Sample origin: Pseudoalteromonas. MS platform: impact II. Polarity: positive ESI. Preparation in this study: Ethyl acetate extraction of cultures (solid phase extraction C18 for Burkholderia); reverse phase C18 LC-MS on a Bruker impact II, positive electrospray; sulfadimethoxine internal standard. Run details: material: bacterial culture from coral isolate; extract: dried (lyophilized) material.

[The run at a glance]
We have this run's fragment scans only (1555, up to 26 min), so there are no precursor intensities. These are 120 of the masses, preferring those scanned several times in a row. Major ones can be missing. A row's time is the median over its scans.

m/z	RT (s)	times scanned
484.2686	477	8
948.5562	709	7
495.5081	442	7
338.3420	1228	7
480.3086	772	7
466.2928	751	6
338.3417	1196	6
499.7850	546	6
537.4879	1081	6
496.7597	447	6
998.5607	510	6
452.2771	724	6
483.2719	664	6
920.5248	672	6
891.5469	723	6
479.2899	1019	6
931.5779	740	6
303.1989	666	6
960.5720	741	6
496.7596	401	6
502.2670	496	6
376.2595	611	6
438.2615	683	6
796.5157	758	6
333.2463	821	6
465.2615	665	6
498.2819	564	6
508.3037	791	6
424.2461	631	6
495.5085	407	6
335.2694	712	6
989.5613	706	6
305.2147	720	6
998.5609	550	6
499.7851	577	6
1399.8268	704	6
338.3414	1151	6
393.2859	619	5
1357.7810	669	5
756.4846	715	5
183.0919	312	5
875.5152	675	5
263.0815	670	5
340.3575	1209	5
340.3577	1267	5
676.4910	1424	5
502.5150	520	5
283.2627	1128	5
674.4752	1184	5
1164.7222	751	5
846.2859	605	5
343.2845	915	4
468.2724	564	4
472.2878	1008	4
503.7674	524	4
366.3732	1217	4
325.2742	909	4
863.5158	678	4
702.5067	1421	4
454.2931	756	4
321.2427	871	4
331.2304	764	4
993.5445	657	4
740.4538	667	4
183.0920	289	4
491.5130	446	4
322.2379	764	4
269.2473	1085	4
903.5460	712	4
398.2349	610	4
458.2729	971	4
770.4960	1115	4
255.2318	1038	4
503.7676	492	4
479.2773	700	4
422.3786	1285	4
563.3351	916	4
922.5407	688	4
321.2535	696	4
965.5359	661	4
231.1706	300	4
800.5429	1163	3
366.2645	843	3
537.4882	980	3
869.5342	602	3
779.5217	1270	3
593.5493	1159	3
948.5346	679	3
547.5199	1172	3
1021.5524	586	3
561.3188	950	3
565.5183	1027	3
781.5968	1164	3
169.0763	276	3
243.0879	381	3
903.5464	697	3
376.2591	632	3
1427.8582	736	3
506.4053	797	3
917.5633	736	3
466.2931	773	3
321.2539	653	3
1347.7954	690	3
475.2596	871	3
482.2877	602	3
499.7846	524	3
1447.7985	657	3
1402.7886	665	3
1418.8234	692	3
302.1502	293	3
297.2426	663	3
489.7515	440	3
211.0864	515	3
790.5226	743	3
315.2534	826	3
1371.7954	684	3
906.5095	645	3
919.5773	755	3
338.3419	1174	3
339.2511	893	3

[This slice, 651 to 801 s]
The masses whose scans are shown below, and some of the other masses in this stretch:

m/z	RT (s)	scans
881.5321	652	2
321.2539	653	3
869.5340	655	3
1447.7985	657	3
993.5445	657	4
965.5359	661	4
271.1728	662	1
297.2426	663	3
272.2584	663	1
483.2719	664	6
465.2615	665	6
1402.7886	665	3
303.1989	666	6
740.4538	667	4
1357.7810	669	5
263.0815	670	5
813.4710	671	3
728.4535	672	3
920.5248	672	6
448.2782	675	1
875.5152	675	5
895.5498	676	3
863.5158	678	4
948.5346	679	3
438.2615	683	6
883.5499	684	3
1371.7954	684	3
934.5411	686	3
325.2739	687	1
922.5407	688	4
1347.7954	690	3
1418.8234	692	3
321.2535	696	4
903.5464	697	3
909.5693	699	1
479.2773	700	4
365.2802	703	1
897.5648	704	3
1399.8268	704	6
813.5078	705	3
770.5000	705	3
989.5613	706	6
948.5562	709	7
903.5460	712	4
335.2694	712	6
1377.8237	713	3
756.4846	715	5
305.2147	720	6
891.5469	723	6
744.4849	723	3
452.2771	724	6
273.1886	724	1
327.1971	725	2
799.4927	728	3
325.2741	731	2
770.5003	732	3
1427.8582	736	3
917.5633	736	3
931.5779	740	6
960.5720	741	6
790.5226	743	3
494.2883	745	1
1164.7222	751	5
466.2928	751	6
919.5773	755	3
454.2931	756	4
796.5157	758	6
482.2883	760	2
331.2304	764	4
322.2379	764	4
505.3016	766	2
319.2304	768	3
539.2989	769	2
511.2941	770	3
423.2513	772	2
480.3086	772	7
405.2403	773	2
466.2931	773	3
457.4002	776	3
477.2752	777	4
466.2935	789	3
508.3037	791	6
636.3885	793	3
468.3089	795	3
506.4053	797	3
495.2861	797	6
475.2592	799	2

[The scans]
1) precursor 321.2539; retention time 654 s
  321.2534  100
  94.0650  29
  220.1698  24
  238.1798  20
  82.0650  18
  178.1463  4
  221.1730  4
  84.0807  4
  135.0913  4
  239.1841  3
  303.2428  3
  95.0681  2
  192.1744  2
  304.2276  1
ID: Ion formula probably C19H33N2O2+. Confidence 0.82.
Peak formulas, by exact mass: 321.2534 C19H33N2O2+ precursor | 304.2276 C19H30NO2+ | 303.2428 C19H31N2O+ | 238.1798 C14H24NO2+ | 220.1698 C14H22NO+ | 192.1744 C13H22N+ | 178.1463 C11H18N2+• | 135.0913 C8H11N2+ | 94.0650 C6H8N+ | 84.0807 C5H10N+ | 82.0650 C5H8N+

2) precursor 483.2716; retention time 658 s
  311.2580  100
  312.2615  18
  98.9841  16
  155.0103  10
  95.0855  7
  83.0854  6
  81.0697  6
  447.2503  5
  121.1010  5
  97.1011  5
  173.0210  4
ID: The ion is C22H44O9P+. Confidence 1.00. Class: Glycerophospholipids.
Peak formulas, by exact mass: 447.2503 C22H40O7P+ | 311.2580 C19H35O3+ | 173.0210 C3H10O6P+ | 155.0103 C3H8O5P+ | 121.1010 C9H13+ | 98.9841 H4O4P+ | 97.1011 C7H13+ | 95.0855 C7H11+ | 83.0854 C6H11+ | 81.0697 C6H9+

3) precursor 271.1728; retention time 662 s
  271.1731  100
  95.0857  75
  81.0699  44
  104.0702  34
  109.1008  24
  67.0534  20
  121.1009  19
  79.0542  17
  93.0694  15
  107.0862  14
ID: Ion formula probably C15H27O2S+. Confidence 0.78.
Peak formulas, by exact mass: 271.1731 C15H27O2S+ precursor | 121.1009 C9H13+ | 109.1008 C8H13+ | 107.0862 C8H11+ | 95.0857 C7H11+ | 93.0694 C7H9+ | 81.0699 C6H9+ | 79.0542 C6H7+ | 67.0534 C5H7+

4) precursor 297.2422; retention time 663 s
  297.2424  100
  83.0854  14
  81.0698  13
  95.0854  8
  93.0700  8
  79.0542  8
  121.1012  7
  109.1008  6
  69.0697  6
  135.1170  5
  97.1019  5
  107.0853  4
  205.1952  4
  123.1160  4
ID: The ion is C18H33O3+. Confidence 1.00.
Peak formulas, by exact mass: 297.2424 C18H33O3+ precursor | 205.1952 C15H25+ | 135.1170 C10H15+ | 123.1160 C9H15+ | 121.1012 C9H13+ | 109.1008 C8H13+ | 107.0853 C8H11+ | 97.1019 C7H13+ | 95.0854 C7H11+ | 93.0700 C7H9+ | 83.0854 C6H11+ | 81.0698 C6H9+ | 79.0542 C6H7+ | 69.0697 C5H9+

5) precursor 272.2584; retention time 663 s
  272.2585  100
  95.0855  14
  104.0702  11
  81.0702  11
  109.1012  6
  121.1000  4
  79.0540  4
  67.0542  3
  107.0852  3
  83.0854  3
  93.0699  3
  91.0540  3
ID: The ion is C16H34NO2+. Confidence 1.00.
Peak formulas, by exact mass: 272.2585 C16H34NO2+ precursor | 109.1012 C8H13+ | 107.0852 C8H11+ | 104.0702 C4H10NO2+ | 95.0855 C7H11+ | 93.0699 C7H9+ | 91.0540 C7H7+ | 83.0854 C6H11+ | 81.0702 C6H9+ | 79.0540 C6H7+ | 67.0542 C5H7+

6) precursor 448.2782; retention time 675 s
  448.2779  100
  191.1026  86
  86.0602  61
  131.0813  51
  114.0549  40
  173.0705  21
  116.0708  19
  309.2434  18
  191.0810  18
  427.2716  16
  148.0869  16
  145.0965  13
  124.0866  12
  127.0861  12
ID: Small ions: 148.0869 C8H10N3+, 145.0965 C6H13N2O2+, 131.0813 C5H11N2O2+, 124.0866 C6H10N3+, 116.0708 C5H10NO2+, 114.0549 C5H8NO2+, 86.0602 C4H8NO+.

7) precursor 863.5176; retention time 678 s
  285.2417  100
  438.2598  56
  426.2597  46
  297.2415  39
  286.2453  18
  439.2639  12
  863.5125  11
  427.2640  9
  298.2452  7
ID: Ion formula probably C39H72N7O14+. The selected precursor is its M+1 isotope peak. Confidence 0.64.

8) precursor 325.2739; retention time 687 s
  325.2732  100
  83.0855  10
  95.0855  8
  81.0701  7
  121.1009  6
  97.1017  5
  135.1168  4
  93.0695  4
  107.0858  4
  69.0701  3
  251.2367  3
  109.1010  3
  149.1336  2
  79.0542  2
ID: The ion is C20H37O3+. Confidence 0.99.
Peak formulas, by exact mass: 325.2732 C20H37O3+ precursor | 251.2367 C17H31O+ | 135.1168 C10H15+ | 121.1009 C9H13+ | 109.1010 C8H13+ | 107.0858 C8H11+ | 97.1017 C7H13+ | 95.0855 C7H11+ | 93.0695 C7H9+ | 83.0855 C6H11+ | 81.0701 C6H9+ | 79.0542 C6H7+ | 69.0701 C5H9+

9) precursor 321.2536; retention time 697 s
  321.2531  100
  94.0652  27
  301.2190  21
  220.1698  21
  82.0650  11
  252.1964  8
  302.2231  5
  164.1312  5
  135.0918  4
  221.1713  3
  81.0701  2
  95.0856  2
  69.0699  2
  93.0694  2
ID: Small ions: 135.0918 C8H11N2+, 95.0856 C7H11+, 94.0652 C6H8N+, 93.0694 C7H9+, 82.0650 C5H8N+, 81.0701 C6H9+, 69.0699 C5H9+.

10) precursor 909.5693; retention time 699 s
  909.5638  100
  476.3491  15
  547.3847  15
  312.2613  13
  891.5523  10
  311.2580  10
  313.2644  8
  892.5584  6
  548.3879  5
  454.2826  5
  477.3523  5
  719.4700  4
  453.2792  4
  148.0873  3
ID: Ion formula probably C44H77N8O12+. Confidence 0.63.
Possible structures for C44H76N8O12 [M+H]+ (probability): CCCCCCCC=CCCCCCCCC(=O)NC(Cc1cnc[nH]1)C(O)CC(O)CC(=O)NC(C)C(=O)NC(CCCN(O)C(C)=O)C(=O)NC(CCCN(O)C(C)=O)C(=O)O (in silico) (0.10) | something else (0.90)
Peak formulas, by exact mass: 909.5638 C44H77N8O12+ precursor | 891.5523 C44H75N8O11+ | 313.2644 C21H33N2+ | 311.2580 C19H35O3+ | 148.0873 C8H10N3+

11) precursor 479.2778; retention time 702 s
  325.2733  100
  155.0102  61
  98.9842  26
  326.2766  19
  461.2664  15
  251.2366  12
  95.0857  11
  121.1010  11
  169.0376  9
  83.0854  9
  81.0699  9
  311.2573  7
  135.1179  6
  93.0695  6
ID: The ion is C23H44O8P+. Confidence 0.91.
Peak formulas, by exact mass: 461.2664 C23H42O7P+ | 325.2733 C20H37O3+ | 311.2573 C19H35O3+ | 251.2366 C17H31O+ | 155.0102 C3H8O5P+ | 121.1010 C9H13+ | 98.9842 H4O4P+ | 95.0857 C7H11+ | 93.0695 C7H9+ | 83.0854 C6H11+ | 81.0699 C6H9+

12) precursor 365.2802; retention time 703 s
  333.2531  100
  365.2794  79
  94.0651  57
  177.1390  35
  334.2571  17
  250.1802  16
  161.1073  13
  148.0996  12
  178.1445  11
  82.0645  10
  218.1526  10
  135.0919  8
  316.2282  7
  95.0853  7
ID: Ion formula probably C21H37N2O3+. Confidence 0.76.
Possible structures (probability): COCCN1CC2(CCN(C(=O)C3(C)CC=CCC3)CC2)CC1COC as [M+H]+ (0.13) | 4-(tetradecanoylamino)benzoic acid, CCCCCCCCCCCCCC(=O)Nc1ccc(C(=O)O)cc1 as [M+NH4]+ (0.05) | something else (0.82)
Peak formulas, by exact mass: 365.2794 C21H37N2O3+ precursor | 333.2531 C20H33N2O2+ | 316.2282 C20H30NO2+ | 250.1802 C15H24NO2+ | 177.1390 C11H17N2+ | 161.1073 C10H13N2+ | 148.0996 C9H12N2+• | 135.0919 C8H11N2+ | 95.0853 C7H11+ | 94.0651 C6H8N+ | 82.0645 C5H8N+

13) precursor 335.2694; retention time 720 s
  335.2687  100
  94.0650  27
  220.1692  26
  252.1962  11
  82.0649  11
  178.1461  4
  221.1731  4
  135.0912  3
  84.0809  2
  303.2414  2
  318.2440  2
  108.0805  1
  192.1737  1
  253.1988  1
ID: Ion formula probably C20H35N2O2+. Confidence 0.79.
Peak formulas, by exact mass: 335.2687 C20H35N2O2+ precursor | 318.2440 C20H32NO2+ | 252.1962 C15H26NO2+ | 220.1692 C14H22NO+ | 178.1461 C11H18N2+• | 135.0912 C8H11N2+ | 108.0805 C7H10N+ | 94.0650 C6H8N+ | 84.0809 C5H10N+ | 82.0649 C5H8N+

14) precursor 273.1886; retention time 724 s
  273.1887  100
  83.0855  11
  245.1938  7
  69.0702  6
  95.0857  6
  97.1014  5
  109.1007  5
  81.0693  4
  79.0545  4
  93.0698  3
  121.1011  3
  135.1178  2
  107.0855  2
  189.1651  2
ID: Mass differences fit CO to 245.1938. Formula candidates: C15H29O2S+, score 0.88. Assuming C15H29O2S+: fragments: 245.1938 C14H29OS+, 135.1178 C10H15+, 121.1011 C9H13+, 109.1007 C8H13+, 107.0855 C8H11+, 97.1014 C7H13+, 95.0857 C7H11+, 93.0698 C7H9+, 83.0855 C6H11+, 81.0693 C6H9+, 79.0545 C6H7+, 69.0702 C5H9+.

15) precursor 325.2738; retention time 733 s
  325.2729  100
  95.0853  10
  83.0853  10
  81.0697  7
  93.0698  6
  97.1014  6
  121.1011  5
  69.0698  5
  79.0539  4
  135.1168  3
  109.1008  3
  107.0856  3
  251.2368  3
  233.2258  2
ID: The ion is C20H37O3+. Confidence 0.99.
Peak formulas, by exact mass: 325.2729 C20H37O3+ precursor | 251.2368 C17H31O+ | 233.2258 C17H29+ | 135.1168 C10H15+ | 121.1011 C9H13+ | 109.1008 C8H13+ | 107.0856 C8H11+ | 97.1014 C7H13+ | 95.0853 C7H11+ | 93.0698 C7H9+ | 83.0853 C6H11+ | 81.0697 C6H9+ | 79.0539 C6H7+ | 69.0698 C5H9+

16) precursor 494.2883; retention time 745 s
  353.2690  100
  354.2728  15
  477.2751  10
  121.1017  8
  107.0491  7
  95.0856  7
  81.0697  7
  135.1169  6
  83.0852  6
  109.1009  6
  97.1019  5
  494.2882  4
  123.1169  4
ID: The ion is C23H45NO8P+. Confidence 1.00. Class: Glycerophospholipids.
Peak formulas, by exact mass: 494.2882 C23H45NO8P+ precursor | 353.2690 C21H37O4+ | 135.1169 C10H15+ | 123.1169 C9H15+ | 121.1017 C9H13+ | 109.1009 C8H13+ | 107.0491 C7H7O+ | 97.1019 C7H13+ | 95.0856 C7H11+ | 83.0852 C6H11+ | 81.0697 C6H9+

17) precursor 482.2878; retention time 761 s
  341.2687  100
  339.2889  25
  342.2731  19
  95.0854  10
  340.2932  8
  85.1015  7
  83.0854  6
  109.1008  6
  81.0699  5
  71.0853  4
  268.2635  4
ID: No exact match. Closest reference: LPE 13:0 ([M+H]+ 412.2459), shifted by +70.0419 (+C4H6O). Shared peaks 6, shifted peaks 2. Ion C22H45NO8P+, neutral C22H44NO8P. Treat the relationship as a lead only.
Peak formulas, by exact mass: 341.2687 C20H37O4+ | 109.1008 C8H13+ | 95.0854 C7H11+ | 85.1015 C6H13+ | 81.0699 C6H9+ | 71.0853 C5H11+

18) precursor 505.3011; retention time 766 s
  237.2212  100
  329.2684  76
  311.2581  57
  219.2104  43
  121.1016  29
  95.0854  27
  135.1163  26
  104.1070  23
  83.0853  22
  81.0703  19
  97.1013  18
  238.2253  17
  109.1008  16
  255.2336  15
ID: Likely formula C25H44O10 ([M+H]+, ion C25H45O10+). Confidence 0.96.
Peak formulas, by exact mass: 329.2684 C19H37O4+ | 311.2581 C19H35O3+ | 237.2212 C16H29O+ | 219.2104 C16H27+ | 135.1163 C10H15+ | 121.1016 C9H13+ | 109.1008 C8H13+ | 97.1013 C7H13+ | 95.0854 C7H11+ | 83.0853 C6H11+ | 81.0703 C6H9+

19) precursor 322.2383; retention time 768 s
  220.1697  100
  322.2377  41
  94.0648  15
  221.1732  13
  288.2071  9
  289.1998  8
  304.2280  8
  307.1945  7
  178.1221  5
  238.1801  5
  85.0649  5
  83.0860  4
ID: The ion is C19H32NO3+. Confidence 0.98.
Peak formulas, by exact mass: 322.2377 C19H32NO3+ precursor | 304.2280 C19H30NO2+ | 238.1801 C14H24NO2+ | 220.1697 C14H22NO+ | 178.1221 C11H16NO+ | 94.0648 C6H8N+ | 85.0649 C5H9O+ | 83.0860 C6H11+

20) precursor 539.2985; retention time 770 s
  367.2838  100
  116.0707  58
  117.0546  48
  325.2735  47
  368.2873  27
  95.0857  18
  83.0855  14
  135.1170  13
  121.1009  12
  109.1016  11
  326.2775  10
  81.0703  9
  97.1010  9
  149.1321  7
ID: Ion formula probably C25H48O10P+.
Peak formulas, by exact mass: 367.2838 C22H39O4+ | 325.2735 C20H37O3+ | 149.1321 C11H17+ | 135.1170 C10H15+ | 121.1009 C9H13+ | 117.0546 C5H9O3+ | 109.1016 C8H13+ | 97.1010 C7H13+ | 95.0857 C7H11+ | 83.0855 C6H11+ | 81.0703 C6H9+

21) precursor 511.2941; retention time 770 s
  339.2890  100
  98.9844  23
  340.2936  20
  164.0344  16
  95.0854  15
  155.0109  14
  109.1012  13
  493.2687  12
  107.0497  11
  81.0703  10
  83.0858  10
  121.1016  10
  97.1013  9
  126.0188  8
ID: Small ions: 126.0188 C5H4NO3+, 121.1016 C9H13+, 109.1012 C8H13+, 107.0497 C7H7O+, 97.1013 C7H13+, 95.0854 C7H11+, 83.0858 C6H11+, 81.0703 C6H9+.

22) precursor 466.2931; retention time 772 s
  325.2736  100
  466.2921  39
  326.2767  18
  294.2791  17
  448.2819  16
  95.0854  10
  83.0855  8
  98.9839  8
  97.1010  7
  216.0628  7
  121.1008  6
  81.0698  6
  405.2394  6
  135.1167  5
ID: [M+H]+ of LPE 17:1, C22H44NO7P (rule-based lipid annotation).
Peak formulas, by exact mass: 466.2921 C22H45NO7P+ precursor | 448.2819 C22H43NO6P+ | 405.2394 C20H38O6P+ | 325.2736 C20H37O3+ | 294.2791 C19H36NO+ | 216.0628 C5H15NO6P+ | 135.1167 C10H15+ | 121.1008 C9H13+ | 98.9839 H4O4P+ | 97.1010 C7H13+ | 95.0854 C7H11+ | 83.0855 C6H11+ | 81.0698 C6H9+

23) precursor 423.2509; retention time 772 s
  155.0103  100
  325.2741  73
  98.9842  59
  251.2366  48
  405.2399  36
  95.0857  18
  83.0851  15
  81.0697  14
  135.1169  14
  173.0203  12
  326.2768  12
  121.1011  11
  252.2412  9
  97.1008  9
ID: Tentatively the lipid LPA 17:1 (C20H39O7P, [M+H]+). Confidence 0.55.
Peak formulas, by exact mass: 405.2399 C20H38O6P+ | 325.2741 C20H37O3+ | 251.2366 C17H31O+ | 173.0203 C3H10O6P+ | 155.0103 C3H8O5P+ | 135.1169 C10H15+ | 121.1011 C9H13+ | 98.9842 H4O4P+ | 97.1008 C7H13+ | 95.0857 C7H11+ | 83.0851 C6H11+ | 81.0697 C6H9+

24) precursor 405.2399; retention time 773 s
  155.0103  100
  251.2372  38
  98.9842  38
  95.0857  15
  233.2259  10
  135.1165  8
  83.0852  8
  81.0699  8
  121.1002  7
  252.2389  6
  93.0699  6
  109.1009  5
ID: Elutes with scan 23, and together they fit one molecule, C20H39O7P, as [M+H]+ there and [M+H-H2O]+ here. The ion is then C20H38O6P+.
Possible structures for C20H37O6P [M+H]+ (probability): CCCCCCC1CC1CCCCCCCC(=O)OCC1COP(=O)(O)O1 (0.18) | CCCCCCCC=CCCCCCCCC(=O)OCC1COP(=O)(O)O1 (in silico) (0.09) | something else (0.73)
Peak formulas, by exact mass: 251.2372 C17H31O+ | 233.2259 C17H29+ | 155.0103 C3H8O5P+ | 135.1165 C10H15+ | 109.1009 C8H13+ | 98.9842 H4O4P+ | 95.0857 C7H11+ | 93.0699 C7H9+ | 83.0852 C6H11+ | 81.0699 C6H9+

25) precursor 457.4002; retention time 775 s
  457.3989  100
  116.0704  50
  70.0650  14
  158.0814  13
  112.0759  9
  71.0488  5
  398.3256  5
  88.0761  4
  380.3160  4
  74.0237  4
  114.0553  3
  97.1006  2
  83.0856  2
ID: Formula candidates: C26H53N2O4+, score 0.74. Top candidate: [M+H]+ of C26H52N2O4. Assuming C26H53N2O4+: assigned product ions: 398.3256 C23H44NO4+, 380.3160 C23H42NO3+, 158.0814 C7H12NO3+, 116.0704 C5H10NO2+, 114.0553 C5H8NO2+, 112.0759 C6H10NO+, 97.1006 C7H13+, 88.0761 C4H10NO+, 83.0856 C6H11+, 74.0237 C2H4NO2+, 71.0488 C4H7O+, 70.0650 C4H8N+.

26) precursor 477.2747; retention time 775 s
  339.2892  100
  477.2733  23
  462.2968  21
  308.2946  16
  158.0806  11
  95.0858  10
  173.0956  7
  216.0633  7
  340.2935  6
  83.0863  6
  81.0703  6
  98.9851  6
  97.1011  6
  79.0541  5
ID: Ion formula probably C29H37N2O4+. This ion alone may not settle the call.

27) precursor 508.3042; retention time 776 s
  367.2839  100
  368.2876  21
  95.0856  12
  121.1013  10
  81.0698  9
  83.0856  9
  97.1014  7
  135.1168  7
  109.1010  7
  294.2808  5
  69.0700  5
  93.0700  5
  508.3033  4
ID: The ion is C24H47NO8P+. Confidence 1.00.
Peak formulas, by exact mass: 508.3033 C24H47NO8P+ precursor | 367.2839 C22H39O4+ | 135.1168 C10H15+ | 121.1013 C9H13+ | 109.1010 C8H13+ | 97.1014 C7H13+ | 95.0856 C7H11+ | 93.0700 C7H9+ | 83.0856 C6H11+ | 81.0698 C6H9+ | 69.0700 C5H9+

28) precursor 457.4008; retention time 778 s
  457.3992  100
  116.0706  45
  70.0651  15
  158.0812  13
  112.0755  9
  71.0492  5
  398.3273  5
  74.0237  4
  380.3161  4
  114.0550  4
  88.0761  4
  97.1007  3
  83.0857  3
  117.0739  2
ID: Mass differences fit C3H9N to 398.3273. Formula candidates: C26H53N2O4+, score 0.50. Top candidate: [M+H]+ of C26H52N2O4. Assuming C26H53N2O4+: fragment formulas: 398.3273 C23H44NO4+, 380.3161 C23H42NO3+, 158.0812 C7H12NO3+, 116.0706 C5H10NO2+, 114.0550 C5H8NO2+, 112.0755 C6H10NO+, 97.1007 C7H13+, 88.0761 C4H10NO+, 83.0857 C6H11+, 74.0237 C2H4NO2+, 71.0492 C4H7O+, 70.0651 C4H8N+.

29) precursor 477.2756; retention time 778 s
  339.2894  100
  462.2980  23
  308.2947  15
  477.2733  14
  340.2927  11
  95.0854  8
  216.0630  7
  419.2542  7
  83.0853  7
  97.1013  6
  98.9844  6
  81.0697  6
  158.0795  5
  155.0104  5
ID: Small ions: 97.1013 C7H13+, 95.0854 C7H11+, 83.0853 C6H11+, 81.0697 C6H9+.

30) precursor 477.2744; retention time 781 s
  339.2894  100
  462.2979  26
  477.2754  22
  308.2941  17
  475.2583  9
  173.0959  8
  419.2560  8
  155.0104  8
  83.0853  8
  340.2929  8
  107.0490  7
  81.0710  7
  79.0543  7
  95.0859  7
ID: Ion formula probably C29H37N2O4+. This ion alone may not settle the call.

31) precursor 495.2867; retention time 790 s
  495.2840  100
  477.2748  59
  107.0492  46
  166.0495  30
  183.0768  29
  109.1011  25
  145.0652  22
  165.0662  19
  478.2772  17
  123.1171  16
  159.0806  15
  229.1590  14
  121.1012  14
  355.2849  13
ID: Likely formula C29H38N2O5 ([M+H]+, ion C29H39N2O5+). Confidence 0.88.
Possible structures for C29H38N2O5 [M+H]+ (probability): Ikarugamycin epoxide, CCC1C(C)CC2C3CC4C=CC(O)=C5C(=O)NC(CCCNC(=O)C=CCC4C3C3OC3C12)C5=O (0.20) | 10-epi-xanthobaccin C, CCC1CC2CC3C4CC=CC(=O)NCCCC5NC(=O)C(=C(O)C=CC4CC(=O)C3C2C1C)C5=O (0.03) | something else (0.77)
Peak formulas, by exact mass: 495.2840 C29H39N2O5+ precursor | 477.2748 C29H37N2O4+ | 229.1590 C16H21O+ | 183.0768 C8H11N2O3+ | 166.0495 C8H8NO3+ | 165.0662 C8H9N2O2+ | 159.0806 C11H11O+ | 145.0652 C10H9O+ | 123.1171 C9H15+ | 121.1012 C9H13+ | 109.1011 C8H13+ | 107.0492 C7H7O+

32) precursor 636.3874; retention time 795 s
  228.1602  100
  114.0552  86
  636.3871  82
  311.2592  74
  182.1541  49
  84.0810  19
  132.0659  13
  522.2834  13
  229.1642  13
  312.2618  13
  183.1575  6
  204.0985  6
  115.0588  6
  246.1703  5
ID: Likely formula C31H58NO10P ([M+H]+, ion C31H59NO10P+). Confidence 0.97.
Possible structures for C31H58NO10P [M+H]+ (probability): CCCCCCC=CCCCCCCCC(=O)OCC(O)COP(=O)(O)OCC(NC(=O)CCCCCCCC)C(=O)O (0.45) | something else (0.55)
Peak formulas, by exact mass: 636.3871 C31H59NO10P+ precursor | 522.2834 C24H45NO9P+ | 311.2592 C19H35O3+ | 246.1703 C12H24NO4+ | 228.1602 C12H22NO3+ | 182.1541 C11H20NO+ | 132.0659 C5H10NO3+ | 114.0552 C5H8NO2+ | 84.0810 C5H10N+

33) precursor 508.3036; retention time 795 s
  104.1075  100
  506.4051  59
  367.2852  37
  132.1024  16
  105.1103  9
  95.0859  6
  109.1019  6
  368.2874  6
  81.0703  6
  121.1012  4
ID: Probably PE 19:1, C24H46NO8P, as [M+H]+. Confidence 0.74.
Peak formulas, by exact mass: 367.2852 C22H39O4+ | 132.1024 C6H14NO2+ | 121.1012 C9H13+ | 109.1019 C8H13+ | 104.1075 C5H14NO+ | 95.0859 C7H11+ | 81.0703 C6H9+

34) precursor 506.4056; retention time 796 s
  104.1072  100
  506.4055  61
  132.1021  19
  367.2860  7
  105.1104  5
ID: Small ions: 132.1021 C6H14NO2+, 104.1072 C5H14NO+. Often a marker: 104.1072 (choline); isomers are possible. Formula candidates: C27H56NO7+, score 0.70.

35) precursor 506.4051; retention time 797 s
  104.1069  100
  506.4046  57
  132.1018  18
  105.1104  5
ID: Small ions: 104.1069 C5H14NO+. Often a marker: 104.1069 (choline); isomers are possible. Formula candidates: C27H56NO7+, score 0.82.

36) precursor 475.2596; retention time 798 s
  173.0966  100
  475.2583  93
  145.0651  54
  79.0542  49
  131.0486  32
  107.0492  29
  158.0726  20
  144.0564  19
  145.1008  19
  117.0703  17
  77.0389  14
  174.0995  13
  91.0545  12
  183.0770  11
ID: Ion formula probably C29H35N2O4+. This ion alone may not settle the call. Confidence 0.70.
Peak formulas, by exact mass: 475.2583 C29H35N2O4+ precursor | 183.0770 C8H11N2O3+ | 173.0966 C12H13O+ | 158.0726 C11H10O+• | 145.1008 C11H13+ | 145.0651 C10H9O+ | 144.0564 C10H8O+• | 131.0486 C9H7O+ | 117.0703 C9H9+ | 107.0492 C7H7O+ | 91.0545 C7H7+ | 79.0542 C6H7+ | 77.0389 C6H5+

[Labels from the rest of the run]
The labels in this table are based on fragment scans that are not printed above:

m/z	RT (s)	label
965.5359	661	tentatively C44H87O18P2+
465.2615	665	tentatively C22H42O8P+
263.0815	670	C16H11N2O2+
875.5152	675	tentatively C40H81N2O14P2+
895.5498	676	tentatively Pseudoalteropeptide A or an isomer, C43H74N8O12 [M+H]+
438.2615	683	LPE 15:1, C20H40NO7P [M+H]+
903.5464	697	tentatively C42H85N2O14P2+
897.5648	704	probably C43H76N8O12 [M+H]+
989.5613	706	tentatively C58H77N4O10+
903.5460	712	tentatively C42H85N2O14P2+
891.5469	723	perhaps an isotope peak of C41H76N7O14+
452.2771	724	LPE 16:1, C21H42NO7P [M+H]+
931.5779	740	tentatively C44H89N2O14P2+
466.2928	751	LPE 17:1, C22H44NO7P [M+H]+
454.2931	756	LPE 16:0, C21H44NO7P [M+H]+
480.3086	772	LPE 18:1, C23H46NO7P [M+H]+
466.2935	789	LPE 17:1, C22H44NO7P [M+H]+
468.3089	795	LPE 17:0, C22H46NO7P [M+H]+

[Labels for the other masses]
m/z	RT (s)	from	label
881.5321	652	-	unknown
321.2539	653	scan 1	tentatively C19H33N2O2+
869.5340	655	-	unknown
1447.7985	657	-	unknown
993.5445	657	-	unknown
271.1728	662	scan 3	tentatively C15H27O2S+
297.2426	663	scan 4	C18H33O3+
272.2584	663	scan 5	C16H34NO2+
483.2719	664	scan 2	C22H44O9P+
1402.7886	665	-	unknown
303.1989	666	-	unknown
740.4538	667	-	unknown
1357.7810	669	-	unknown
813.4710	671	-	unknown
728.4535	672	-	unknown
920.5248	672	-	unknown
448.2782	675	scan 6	unknown
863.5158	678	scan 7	perhaps an isotope peak of C39H72N7O14+
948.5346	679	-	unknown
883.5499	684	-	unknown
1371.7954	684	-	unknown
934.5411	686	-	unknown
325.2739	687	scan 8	C20H37O3+
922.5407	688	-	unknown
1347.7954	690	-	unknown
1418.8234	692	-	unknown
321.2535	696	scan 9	unknown
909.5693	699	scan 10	tentatively C44H77N8O12+
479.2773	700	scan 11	C23H44O8P+
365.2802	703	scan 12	tentatively C21H37N2O3+
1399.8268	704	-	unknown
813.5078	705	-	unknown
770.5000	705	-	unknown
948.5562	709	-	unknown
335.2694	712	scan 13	tentatively C20H35N2O2+
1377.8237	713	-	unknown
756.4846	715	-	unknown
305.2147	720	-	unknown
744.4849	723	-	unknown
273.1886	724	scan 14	unknown
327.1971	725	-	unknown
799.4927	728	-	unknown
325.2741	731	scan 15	C20H37O3+
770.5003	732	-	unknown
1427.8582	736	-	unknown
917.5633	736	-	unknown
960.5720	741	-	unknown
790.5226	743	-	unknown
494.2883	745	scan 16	C23H45NO8P+
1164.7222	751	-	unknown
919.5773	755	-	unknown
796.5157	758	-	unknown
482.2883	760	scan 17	probably C22H44NO8P [M+H]+
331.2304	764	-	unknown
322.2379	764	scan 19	C19H32NO3+
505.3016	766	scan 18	probably C25H44O10 [M+H]+
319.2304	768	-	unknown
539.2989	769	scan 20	tentatively C25H48O10P+
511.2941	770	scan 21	unknown
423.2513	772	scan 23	tentatively LPA 17:1, C20H39O7P [M+H]+
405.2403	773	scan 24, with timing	probably [M+H-H2O]+ of the molecule that gives 423.2513 (tentatively LPA 17:1)
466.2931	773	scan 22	LPE 17:1, C22H44NO7P [M+H]+
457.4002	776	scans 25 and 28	unknown
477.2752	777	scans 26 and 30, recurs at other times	tentatively C29H37N2O4+ (perhaps background, or a peak's tail)
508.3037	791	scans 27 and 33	likely PE 19:1, C24H46NO8P [M+H]+
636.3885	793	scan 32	probably C31H58NO10P [M+H]+
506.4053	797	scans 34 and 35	unknown
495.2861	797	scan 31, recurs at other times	probably C29H38N2O5 [M+H]+ (perhaps background, or a peak's tail)
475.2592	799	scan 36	tentatively C29H35N2O4+

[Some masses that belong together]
- At 772 s, 2 masses probably come from one molecule, tentatively LPA 17:1 (C20H39O7P): 423.2513 [M+H]+ and 405.2403 [M+H-H2O]+.